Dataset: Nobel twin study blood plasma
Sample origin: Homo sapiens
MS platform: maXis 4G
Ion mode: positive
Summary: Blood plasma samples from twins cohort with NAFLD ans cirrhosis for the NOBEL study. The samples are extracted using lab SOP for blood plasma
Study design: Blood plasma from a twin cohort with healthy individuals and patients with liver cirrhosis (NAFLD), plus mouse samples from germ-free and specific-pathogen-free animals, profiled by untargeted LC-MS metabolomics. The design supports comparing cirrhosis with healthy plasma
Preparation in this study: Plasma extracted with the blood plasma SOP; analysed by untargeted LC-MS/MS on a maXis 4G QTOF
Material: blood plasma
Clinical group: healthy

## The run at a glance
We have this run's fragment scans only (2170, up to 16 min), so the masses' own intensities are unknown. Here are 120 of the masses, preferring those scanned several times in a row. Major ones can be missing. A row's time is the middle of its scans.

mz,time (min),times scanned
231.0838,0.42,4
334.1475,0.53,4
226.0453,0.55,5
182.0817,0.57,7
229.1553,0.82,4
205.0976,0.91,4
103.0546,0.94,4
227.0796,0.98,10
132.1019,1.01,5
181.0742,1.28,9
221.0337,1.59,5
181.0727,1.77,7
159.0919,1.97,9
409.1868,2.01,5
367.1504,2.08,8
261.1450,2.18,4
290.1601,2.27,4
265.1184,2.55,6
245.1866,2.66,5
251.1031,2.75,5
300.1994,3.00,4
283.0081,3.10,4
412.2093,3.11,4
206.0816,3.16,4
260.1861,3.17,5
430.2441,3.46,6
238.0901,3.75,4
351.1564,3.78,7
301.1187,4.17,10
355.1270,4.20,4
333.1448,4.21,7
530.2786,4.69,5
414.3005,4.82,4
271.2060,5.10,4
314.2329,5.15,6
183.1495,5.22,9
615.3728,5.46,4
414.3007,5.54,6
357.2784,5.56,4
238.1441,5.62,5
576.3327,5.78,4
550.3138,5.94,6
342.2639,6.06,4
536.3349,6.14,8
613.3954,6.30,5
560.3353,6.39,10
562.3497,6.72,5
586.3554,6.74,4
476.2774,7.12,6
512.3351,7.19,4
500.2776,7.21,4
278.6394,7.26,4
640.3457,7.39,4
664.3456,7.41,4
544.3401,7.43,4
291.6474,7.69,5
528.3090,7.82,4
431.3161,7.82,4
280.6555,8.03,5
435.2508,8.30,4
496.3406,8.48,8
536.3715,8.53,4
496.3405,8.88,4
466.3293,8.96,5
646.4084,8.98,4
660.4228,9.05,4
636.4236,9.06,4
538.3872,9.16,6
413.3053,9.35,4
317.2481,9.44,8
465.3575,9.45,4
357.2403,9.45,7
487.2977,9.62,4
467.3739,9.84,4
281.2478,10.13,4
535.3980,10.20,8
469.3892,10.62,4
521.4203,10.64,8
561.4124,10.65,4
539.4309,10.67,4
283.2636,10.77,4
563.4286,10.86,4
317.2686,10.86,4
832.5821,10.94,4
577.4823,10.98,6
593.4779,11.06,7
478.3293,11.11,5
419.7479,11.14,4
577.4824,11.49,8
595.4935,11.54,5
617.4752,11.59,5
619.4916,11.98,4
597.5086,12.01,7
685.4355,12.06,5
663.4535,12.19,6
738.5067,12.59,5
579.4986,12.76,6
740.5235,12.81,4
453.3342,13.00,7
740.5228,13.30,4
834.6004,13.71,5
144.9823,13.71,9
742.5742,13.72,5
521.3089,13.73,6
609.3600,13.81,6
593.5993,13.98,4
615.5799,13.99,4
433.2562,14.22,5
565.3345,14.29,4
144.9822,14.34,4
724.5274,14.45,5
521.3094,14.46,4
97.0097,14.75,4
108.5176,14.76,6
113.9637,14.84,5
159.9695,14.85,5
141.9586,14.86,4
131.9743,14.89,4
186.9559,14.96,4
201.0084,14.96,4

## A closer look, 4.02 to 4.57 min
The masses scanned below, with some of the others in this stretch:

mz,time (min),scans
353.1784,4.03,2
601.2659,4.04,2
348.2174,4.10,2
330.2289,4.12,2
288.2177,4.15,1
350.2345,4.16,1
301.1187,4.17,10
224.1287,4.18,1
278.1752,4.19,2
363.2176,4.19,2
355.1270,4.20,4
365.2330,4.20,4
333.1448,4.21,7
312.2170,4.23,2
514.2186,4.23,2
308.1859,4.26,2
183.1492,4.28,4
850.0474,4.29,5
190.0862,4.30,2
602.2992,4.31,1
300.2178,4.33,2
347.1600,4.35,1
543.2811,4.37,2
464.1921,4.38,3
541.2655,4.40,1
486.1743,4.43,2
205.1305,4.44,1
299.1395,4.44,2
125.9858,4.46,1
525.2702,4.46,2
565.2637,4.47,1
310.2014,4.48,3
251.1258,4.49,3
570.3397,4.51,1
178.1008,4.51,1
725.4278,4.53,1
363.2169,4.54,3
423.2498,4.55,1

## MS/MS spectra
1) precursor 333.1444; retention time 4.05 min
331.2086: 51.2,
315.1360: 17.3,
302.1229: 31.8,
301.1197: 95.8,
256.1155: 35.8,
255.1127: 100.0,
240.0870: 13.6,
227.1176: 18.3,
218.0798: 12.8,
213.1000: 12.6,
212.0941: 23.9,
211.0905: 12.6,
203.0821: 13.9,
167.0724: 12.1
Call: Likely formula C17H20N2O5 ([M+H]+, ion C17H21N2O5+).

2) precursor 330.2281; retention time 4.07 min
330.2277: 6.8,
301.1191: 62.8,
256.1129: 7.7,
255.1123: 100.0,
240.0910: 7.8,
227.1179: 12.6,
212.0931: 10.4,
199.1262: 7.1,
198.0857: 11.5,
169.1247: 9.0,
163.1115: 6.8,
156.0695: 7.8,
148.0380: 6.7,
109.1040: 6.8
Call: Tentative composition C17H32NO5+. Another ion of the same compound would help confirm this. Much of the strong signal is not assigned to this ion.

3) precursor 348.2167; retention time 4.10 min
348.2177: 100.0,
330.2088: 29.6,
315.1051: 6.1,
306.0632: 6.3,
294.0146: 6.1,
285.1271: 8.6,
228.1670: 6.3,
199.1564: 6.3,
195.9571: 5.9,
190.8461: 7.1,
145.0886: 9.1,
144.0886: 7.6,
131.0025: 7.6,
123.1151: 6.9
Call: Tentative composition C20H30NO4+.

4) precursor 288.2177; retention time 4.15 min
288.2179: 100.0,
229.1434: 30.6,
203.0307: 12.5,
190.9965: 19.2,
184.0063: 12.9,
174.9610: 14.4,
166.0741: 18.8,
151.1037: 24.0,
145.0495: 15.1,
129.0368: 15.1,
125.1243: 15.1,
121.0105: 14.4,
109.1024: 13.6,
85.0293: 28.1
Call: Tentative composition C15H30NO4+.

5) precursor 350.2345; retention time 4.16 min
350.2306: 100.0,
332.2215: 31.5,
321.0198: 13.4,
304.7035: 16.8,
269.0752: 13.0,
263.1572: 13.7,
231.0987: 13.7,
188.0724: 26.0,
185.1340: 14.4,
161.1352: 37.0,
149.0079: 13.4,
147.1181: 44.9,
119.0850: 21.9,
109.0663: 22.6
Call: Tentative composition C20H32NO4+. A better scan would help confirm this.

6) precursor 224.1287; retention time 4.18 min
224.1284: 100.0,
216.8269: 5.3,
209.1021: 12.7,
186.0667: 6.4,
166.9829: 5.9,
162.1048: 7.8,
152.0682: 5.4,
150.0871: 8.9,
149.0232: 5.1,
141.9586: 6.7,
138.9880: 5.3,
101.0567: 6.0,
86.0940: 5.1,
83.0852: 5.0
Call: Tentative composition C12H18NO3+. A better scan would help confirm this.

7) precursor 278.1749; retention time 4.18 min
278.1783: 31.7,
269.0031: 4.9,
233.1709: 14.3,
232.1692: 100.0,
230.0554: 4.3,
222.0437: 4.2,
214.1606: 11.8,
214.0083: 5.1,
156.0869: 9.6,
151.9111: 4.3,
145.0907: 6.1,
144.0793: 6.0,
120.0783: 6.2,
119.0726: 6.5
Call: Likely formula C16H23NO3 ([M+H]+, ion C16H24NO3+). Confidence 0.81.
Peak assignments: 232.1692: C15H22NO+ | 278.1783: C16H24NO3+ (precursor)

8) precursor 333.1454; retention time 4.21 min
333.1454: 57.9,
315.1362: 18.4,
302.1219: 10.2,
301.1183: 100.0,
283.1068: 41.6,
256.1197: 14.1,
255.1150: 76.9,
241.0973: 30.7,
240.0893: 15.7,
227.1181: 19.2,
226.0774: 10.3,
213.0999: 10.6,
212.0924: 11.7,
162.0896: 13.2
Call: Likely formula C17H20N2O5 ([M+H]+, ion C17H21N2O5+). Confidence 0.94.
Peak assignments: 212.0924: C10H14NO4+ | 213.0999: C10H15NO4+• | 227.1181: C14H15N2O+ | 240.0893: C14H12N2O2+• | 241.0973: C14H13N2O2+ | 283.1068: C16H15N2O3+ | 301.1183: C16H17N2O4+ | 333.1454: C17H21N2O5+ (precursor)

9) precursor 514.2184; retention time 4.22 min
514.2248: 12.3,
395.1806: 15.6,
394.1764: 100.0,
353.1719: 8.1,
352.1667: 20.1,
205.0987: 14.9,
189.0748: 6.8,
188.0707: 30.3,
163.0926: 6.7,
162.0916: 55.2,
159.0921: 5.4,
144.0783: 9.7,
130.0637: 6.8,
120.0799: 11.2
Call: Tentative composition C26H32N3O8+. Confidence 0.57.
Peak assignments: 120.0799: C8H10N+ | 159.0921: C10H11N2+ | 162.0916: C10H12NO+ | 188.0707: C11H10NO2+ | 394.1764: C22H24N3O4+

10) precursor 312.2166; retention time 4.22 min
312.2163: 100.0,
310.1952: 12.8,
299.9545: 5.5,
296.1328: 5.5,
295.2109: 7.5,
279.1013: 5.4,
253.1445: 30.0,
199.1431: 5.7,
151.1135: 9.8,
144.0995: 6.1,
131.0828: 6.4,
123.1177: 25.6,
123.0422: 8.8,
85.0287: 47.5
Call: Likely formula C17H29NO4 ([M+H]+, ion C17H30NO4+). Confidence 0.78. Likely class: Fatty Acyls.
Peak assignments: 85.0287: C4H5O2+ | 123.1177: C9H15+ | 253.1445: C14H21O4+ | 312.2163: C17H30NO4+ (precursor)

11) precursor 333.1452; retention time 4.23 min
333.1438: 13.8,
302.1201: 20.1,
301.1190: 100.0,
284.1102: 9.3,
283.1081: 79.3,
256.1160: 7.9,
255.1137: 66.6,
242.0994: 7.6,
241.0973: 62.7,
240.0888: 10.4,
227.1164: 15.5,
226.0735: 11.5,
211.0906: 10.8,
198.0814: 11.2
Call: Likely formula C17H20N2O5 ([M+H]+, ion C17H21N2O5+). Confidence 0.95.
Peak assignments: 226.0735: C13H10N2O2+• | 240.0888: C14H12N2O2+• | 241.0973: C14H13N2O2+ | 255.1137: C15H15N2O2+ | 283.1081: C16H15N2O3+ | 301.1190: C16H17N2O4+ | 333.1438: C17H21N2O5+ (precursor)

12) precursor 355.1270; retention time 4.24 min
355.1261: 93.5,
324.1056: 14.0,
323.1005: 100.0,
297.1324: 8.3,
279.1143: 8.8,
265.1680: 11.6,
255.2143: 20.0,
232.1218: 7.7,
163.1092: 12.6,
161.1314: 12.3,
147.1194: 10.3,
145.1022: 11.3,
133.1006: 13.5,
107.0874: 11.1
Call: Comes out with scan 1, and the two masses fit one molecule, C17H20N2O5, as [M+H]+ there and [M+Na]+ here. The ion is then C17H20N2NaO5+.
Peak assignments: 133.1006: C10H13+ | 163.1092: C9H16NaO+ | 323.1005: C16H16N2NaO4+ | 355.1261: C17H20N2NaO5+ (precursor)

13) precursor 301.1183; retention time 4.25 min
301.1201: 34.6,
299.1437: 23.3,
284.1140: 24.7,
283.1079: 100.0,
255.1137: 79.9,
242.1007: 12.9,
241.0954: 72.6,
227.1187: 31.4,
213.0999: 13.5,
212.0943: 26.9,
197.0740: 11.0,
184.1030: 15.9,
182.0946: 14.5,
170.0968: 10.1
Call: Likely formula C16H16N2O4 ([M+H]+, ion C16H17N2O4+). Confidence 0.86.
Peak assignments: 170.0968: C12H12N+ | 182.0946: C10H14O3+• | 212.0943: C13H12N2O+• | 227.1187: C14H15N2O+ | 255.1137: C15H15N2O2+ | 283.1079: C16H15N2O3+ | 301.1201: C16H17N2O4+ (precursor)

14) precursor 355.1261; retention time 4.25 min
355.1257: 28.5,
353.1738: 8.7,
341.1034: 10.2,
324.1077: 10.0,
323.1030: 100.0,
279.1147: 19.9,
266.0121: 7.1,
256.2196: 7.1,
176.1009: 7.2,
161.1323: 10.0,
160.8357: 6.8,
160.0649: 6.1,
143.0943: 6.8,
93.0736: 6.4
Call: This mass peaks at the same time as that of scan 1, and together they fit one molecule, C17H20N2O5, as [M+H]+ there and [M+Na]+ here. So this ion is probably C17H20N2NaO5+.

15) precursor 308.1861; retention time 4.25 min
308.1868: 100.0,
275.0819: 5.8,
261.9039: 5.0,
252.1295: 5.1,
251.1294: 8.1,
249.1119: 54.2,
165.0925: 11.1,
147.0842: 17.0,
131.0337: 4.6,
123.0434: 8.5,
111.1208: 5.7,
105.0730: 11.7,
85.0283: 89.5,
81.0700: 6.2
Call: Composition C17H26NO4+; not identified further. Confidence 0.99.
Peak assignments: 81.0700: C6H9+ | 85.0283: C4H5O2+ | 123.0434: C7H7O2+ | 131.0337: C5H7O4+ | 249.1119: C14H17O4+ | 308.1868: C17H26NO4+ (precursor)

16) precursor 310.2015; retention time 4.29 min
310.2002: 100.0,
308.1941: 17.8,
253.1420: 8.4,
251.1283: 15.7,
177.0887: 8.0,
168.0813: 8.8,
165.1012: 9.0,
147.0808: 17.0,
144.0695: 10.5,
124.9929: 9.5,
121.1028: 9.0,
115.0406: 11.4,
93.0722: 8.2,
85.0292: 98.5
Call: Composition C17H28NO4+; not identified further. Confidence 0.99. Likely class: Fatty Acyls.
Peak assignments: 85.0292: C4H5O2+ | 147.0808: C10H11O+ | 168.0813: C12H10N+ | 251.1283: C14H19O4+ | 310.2002: C17H28NO4+ (precursor)

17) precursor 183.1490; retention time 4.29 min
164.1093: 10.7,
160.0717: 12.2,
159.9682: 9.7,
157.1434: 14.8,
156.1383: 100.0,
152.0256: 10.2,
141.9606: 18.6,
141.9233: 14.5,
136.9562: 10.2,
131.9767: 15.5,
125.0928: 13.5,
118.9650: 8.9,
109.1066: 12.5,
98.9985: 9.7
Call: Tentative composition C10H19N2O+.

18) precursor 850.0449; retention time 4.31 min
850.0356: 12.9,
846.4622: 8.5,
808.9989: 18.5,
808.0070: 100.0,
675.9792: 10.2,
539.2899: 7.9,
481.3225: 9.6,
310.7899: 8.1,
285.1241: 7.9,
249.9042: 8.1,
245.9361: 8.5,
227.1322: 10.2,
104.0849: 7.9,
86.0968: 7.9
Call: Fragments with one fitting formula: 86.0968 C5H12N+.

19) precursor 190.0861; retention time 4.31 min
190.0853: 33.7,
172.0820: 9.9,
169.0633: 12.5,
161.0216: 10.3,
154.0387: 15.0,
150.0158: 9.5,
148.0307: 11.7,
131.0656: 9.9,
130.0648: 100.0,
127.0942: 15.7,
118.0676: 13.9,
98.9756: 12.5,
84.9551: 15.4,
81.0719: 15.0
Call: Likely formula C11H11NO2 ([M+H]+, ion C11H12NO2+).

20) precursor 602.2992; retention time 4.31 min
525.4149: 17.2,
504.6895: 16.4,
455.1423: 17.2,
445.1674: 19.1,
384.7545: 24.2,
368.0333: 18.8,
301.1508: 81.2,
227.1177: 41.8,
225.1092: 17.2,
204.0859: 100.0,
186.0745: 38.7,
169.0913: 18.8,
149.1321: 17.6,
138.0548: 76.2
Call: Fragments with one fitting formula: 149.1321 C11H17+, 138.0548 C7H8NO2+.

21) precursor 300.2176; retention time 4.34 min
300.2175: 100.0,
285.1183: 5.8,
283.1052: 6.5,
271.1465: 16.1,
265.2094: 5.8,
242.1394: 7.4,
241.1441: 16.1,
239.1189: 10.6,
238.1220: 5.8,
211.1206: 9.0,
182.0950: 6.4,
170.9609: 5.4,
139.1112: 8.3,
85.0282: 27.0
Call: Tentative composition C16H30NO4+.

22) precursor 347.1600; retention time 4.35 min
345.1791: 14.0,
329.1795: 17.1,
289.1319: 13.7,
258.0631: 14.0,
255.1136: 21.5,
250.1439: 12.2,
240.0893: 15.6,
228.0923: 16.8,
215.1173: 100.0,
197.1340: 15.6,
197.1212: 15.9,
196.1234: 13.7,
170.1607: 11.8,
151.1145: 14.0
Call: Mass differences fit C5H8O4 to 215.1173. Ranked ion formulas (unconfirmed): C18H23N2O5+, score 0.17.

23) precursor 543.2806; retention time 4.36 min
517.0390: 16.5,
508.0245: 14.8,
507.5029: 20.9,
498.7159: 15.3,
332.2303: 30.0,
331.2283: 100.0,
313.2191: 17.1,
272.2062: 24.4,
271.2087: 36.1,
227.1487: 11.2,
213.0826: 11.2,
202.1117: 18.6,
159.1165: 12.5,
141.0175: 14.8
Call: Tentative composition C27H43O11+. A better scan would help confirm this. Much of the strong signal is not assigned to this ion.

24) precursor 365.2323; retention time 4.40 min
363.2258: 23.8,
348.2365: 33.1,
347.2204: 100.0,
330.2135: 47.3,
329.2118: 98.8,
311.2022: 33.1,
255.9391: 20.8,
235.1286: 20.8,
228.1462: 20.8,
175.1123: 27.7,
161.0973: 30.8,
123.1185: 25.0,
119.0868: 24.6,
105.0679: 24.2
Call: Mass differences fit H2O to 347.2204, 2 H2O to 329.2118.

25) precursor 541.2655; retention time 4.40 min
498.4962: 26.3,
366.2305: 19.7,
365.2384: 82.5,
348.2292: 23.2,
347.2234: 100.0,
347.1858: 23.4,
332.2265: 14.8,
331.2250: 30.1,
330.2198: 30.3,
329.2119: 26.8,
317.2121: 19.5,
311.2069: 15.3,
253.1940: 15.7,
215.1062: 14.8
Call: Likely formula C27H40O11 ([M+H]+, ion C27H41O11+).

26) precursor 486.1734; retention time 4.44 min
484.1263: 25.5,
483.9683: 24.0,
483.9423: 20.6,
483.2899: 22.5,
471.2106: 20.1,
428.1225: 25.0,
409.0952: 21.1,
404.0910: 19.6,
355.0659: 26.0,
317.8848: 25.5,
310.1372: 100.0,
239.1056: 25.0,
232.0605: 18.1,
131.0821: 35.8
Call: Tentative composition C23H29NNaO9+. Another ion of the same compound would help confirm this. Much of the strong signal is not assigned to this ion.

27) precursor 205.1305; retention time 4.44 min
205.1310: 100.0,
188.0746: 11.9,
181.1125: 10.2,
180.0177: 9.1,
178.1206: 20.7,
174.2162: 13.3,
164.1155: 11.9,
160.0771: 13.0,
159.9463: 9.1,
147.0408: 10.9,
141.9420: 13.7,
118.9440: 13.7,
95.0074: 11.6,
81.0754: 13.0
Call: Tentative composition C10H18N2NaO+. Another ion of the same compound would help confirm this.

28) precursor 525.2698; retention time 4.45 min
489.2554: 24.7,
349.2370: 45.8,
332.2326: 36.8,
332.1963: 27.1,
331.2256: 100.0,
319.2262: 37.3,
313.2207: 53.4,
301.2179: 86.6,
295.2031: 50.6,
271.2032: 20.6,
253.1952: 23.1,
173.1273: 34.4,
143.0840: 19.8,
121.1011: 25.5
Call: Tentative composition C27H41O10+. A better scan would help confirm this.

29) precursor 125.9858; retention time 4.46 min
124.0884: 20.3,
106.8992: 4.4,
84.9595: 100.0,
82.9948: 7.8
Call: Likely inorganic or metal-containing ion. Confidence 0.65.

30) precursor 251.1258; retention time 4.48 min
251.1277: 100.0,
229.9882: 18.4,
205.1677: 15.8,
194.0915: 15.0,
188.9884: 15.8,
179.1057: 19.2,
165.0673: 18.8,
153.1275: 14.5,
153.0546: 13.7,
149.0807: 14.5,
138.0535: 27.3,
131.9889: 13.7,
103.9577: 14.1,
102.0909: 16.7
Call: Fragments with one fitting formula: 153.1275 C10H17O+, 153.0546 C8H9O3+.

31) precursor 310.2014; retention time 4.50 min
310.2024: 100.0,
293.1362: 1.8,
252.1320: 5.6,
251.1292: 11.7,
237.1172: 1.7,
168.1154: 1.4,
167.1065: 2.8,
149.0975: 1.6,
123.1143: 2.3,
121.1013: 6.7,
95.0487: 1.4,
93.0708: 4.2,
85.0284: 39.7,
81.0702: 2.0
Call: Composition C17H28NO4+; not identified further. Confidence 0.98. Likely class: Fatty Acyls.
Peak assignments: 81.0702: C6H9+ | 85.0284: C4H5O2+ | 93.0708: C7H9+ | 121.1013: C9H13+ | 167.1065: C10H15O2+ | 310.2024: C17H28NO4+ (precursor)

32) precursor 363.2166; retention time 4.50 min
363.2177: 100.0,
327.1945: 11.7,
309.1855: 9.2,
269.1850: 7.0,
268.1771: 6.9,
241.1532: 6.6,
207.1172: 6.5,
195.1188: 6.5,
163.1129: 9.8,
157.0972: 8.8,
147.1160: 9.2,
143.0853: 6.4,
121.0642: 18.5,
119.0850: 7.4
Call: Tentatively Hydrocortisone, CC12CCC(=O)C=C1CCC1C2C(O)CC2(C)C1CCC2(O)C(=O)CO or a related isomer (C21H30O5, [M+H]+).

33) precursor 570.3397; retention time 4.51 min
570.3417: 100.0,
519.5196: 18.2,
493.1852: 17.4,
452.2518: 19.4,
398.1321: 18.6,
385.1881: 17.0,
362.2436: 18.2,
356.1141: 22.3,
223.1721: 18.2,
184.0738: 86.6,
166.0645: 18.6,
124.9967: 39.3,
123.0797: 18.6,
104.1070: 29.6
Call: Tentative composition C26H53NO10P+. A better scan would help confirm this.

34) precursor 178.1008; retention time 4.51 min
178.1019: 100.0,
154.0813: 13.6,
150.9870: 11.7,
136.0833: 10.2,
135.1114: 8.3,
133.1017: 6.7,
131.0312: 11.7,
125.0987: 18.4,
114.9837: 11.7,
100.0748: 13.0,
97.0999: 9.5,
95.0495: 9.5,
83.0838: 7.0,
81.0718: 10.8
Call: Fragments with one fitting formula: 133.1017 C10H13+.

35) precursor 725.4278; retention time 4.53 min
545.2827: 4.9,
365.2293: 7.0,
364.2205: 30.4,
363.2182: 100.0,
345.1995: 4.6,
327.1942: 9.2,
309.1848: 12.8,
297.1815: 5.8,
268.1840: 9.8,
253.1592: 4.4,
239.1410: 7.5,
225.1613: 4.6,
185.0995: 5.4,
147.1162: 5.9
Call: Elutes with scan 32, and the two masses fit one molecule, C21H30O5, as [M+H]+ there and [2M+H]+ here. That would make the ion C42H61O10+.

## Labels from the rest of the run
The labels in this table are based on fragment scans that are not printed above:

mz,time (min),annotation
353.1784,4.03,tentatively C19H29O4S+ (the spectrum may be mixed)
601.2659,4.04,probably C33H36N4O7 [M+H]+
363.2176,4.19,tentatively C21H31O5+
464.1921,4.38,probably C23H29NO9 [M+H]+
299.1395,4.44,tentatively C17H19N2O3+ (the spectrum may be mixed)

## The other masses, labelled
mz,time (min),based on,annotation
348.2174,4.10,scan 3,tentatively C20H30NO4+
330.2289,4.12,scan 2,tentatively C17H32NO5+ (the spectrum may be mixed)
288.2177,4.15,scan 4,tentatively C15H30NO4+
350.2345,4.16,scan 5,tentatively C20H32NO4+
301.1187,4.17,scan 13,probably C16H16N2O4 [M+H]+
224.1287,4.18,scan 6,tentatively C12H18NO3+
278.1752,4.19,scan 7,probably C16H23NO3 [M+H]+
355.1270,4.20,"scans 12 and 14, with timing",probably [M+Na]+ of the molecule that gives 333.1448 (C17H20N2O5)
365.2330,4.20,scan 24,unknown
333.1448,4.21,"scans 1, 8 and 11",probably C17H20N2O5 [M+H]+
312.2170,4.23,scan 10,probably C17H29NO4 [M+H]+
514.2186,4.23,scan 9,tentatively C26H32N3O8+
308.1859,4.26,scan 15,C17H26NO4+
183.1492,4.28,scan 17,tentatively C10H19N2O+
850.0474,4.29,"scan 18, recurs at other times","unknown (perhaps background, or a peak's tail)"
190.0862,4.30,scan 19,probably C11H11NO2 [M+H]+
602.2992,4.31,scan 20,unknown
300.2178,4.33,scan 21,tentatively C16H30NO4+
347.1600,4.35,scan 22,unknown
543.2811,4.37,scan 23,tentatively C27H43O11+ (the spectrum may be mixed)
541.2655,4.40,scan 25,probably C27H40O11 [M+H]+
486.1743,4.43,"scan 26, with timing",probably [M+Na]+ of the molecule that gives 464.1921 (C23H29NO9)
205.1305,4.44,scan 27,tentatively C10H18N2NaO+
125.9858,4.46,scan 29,probably an inorganic or metal-containing ion
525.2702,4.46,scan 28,tentatively C27H41O10+
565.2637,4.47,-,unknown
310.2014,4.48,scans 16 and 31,C17H28NO4+
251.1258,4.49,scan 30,unknown
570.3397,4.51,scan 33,tentatively C26H53NO10P+
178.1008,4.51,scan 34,unknown
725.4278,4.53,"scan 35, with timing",probably [2M+H]+ of the molecule that gives 363.2169 (tentatively Hydrocortisone or an isomer)
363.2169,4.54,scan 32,"tentatively Hydrocortisone or an isomer, C21H30O5 [M+H]+"
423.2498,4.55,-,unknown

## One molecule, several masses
- At 4.21 min, 2 masses probably come from one molecule, C17H20N2O5: 333.1448 [M+H]+ and 355.1270 [M+Na]+.
- At 4.38 min, 2 masses probably come from one molecule, C23H29NO9: 464.1921 [M+H]+ and 486.1743 [M+Na]+.
- At 4.54 min, 2 masses probably come from one molecule, tentatively Hydrocortisone or an isomer (C21H30O5): 363.2169 [M+H]+ and 725.4278 [2M+H]+.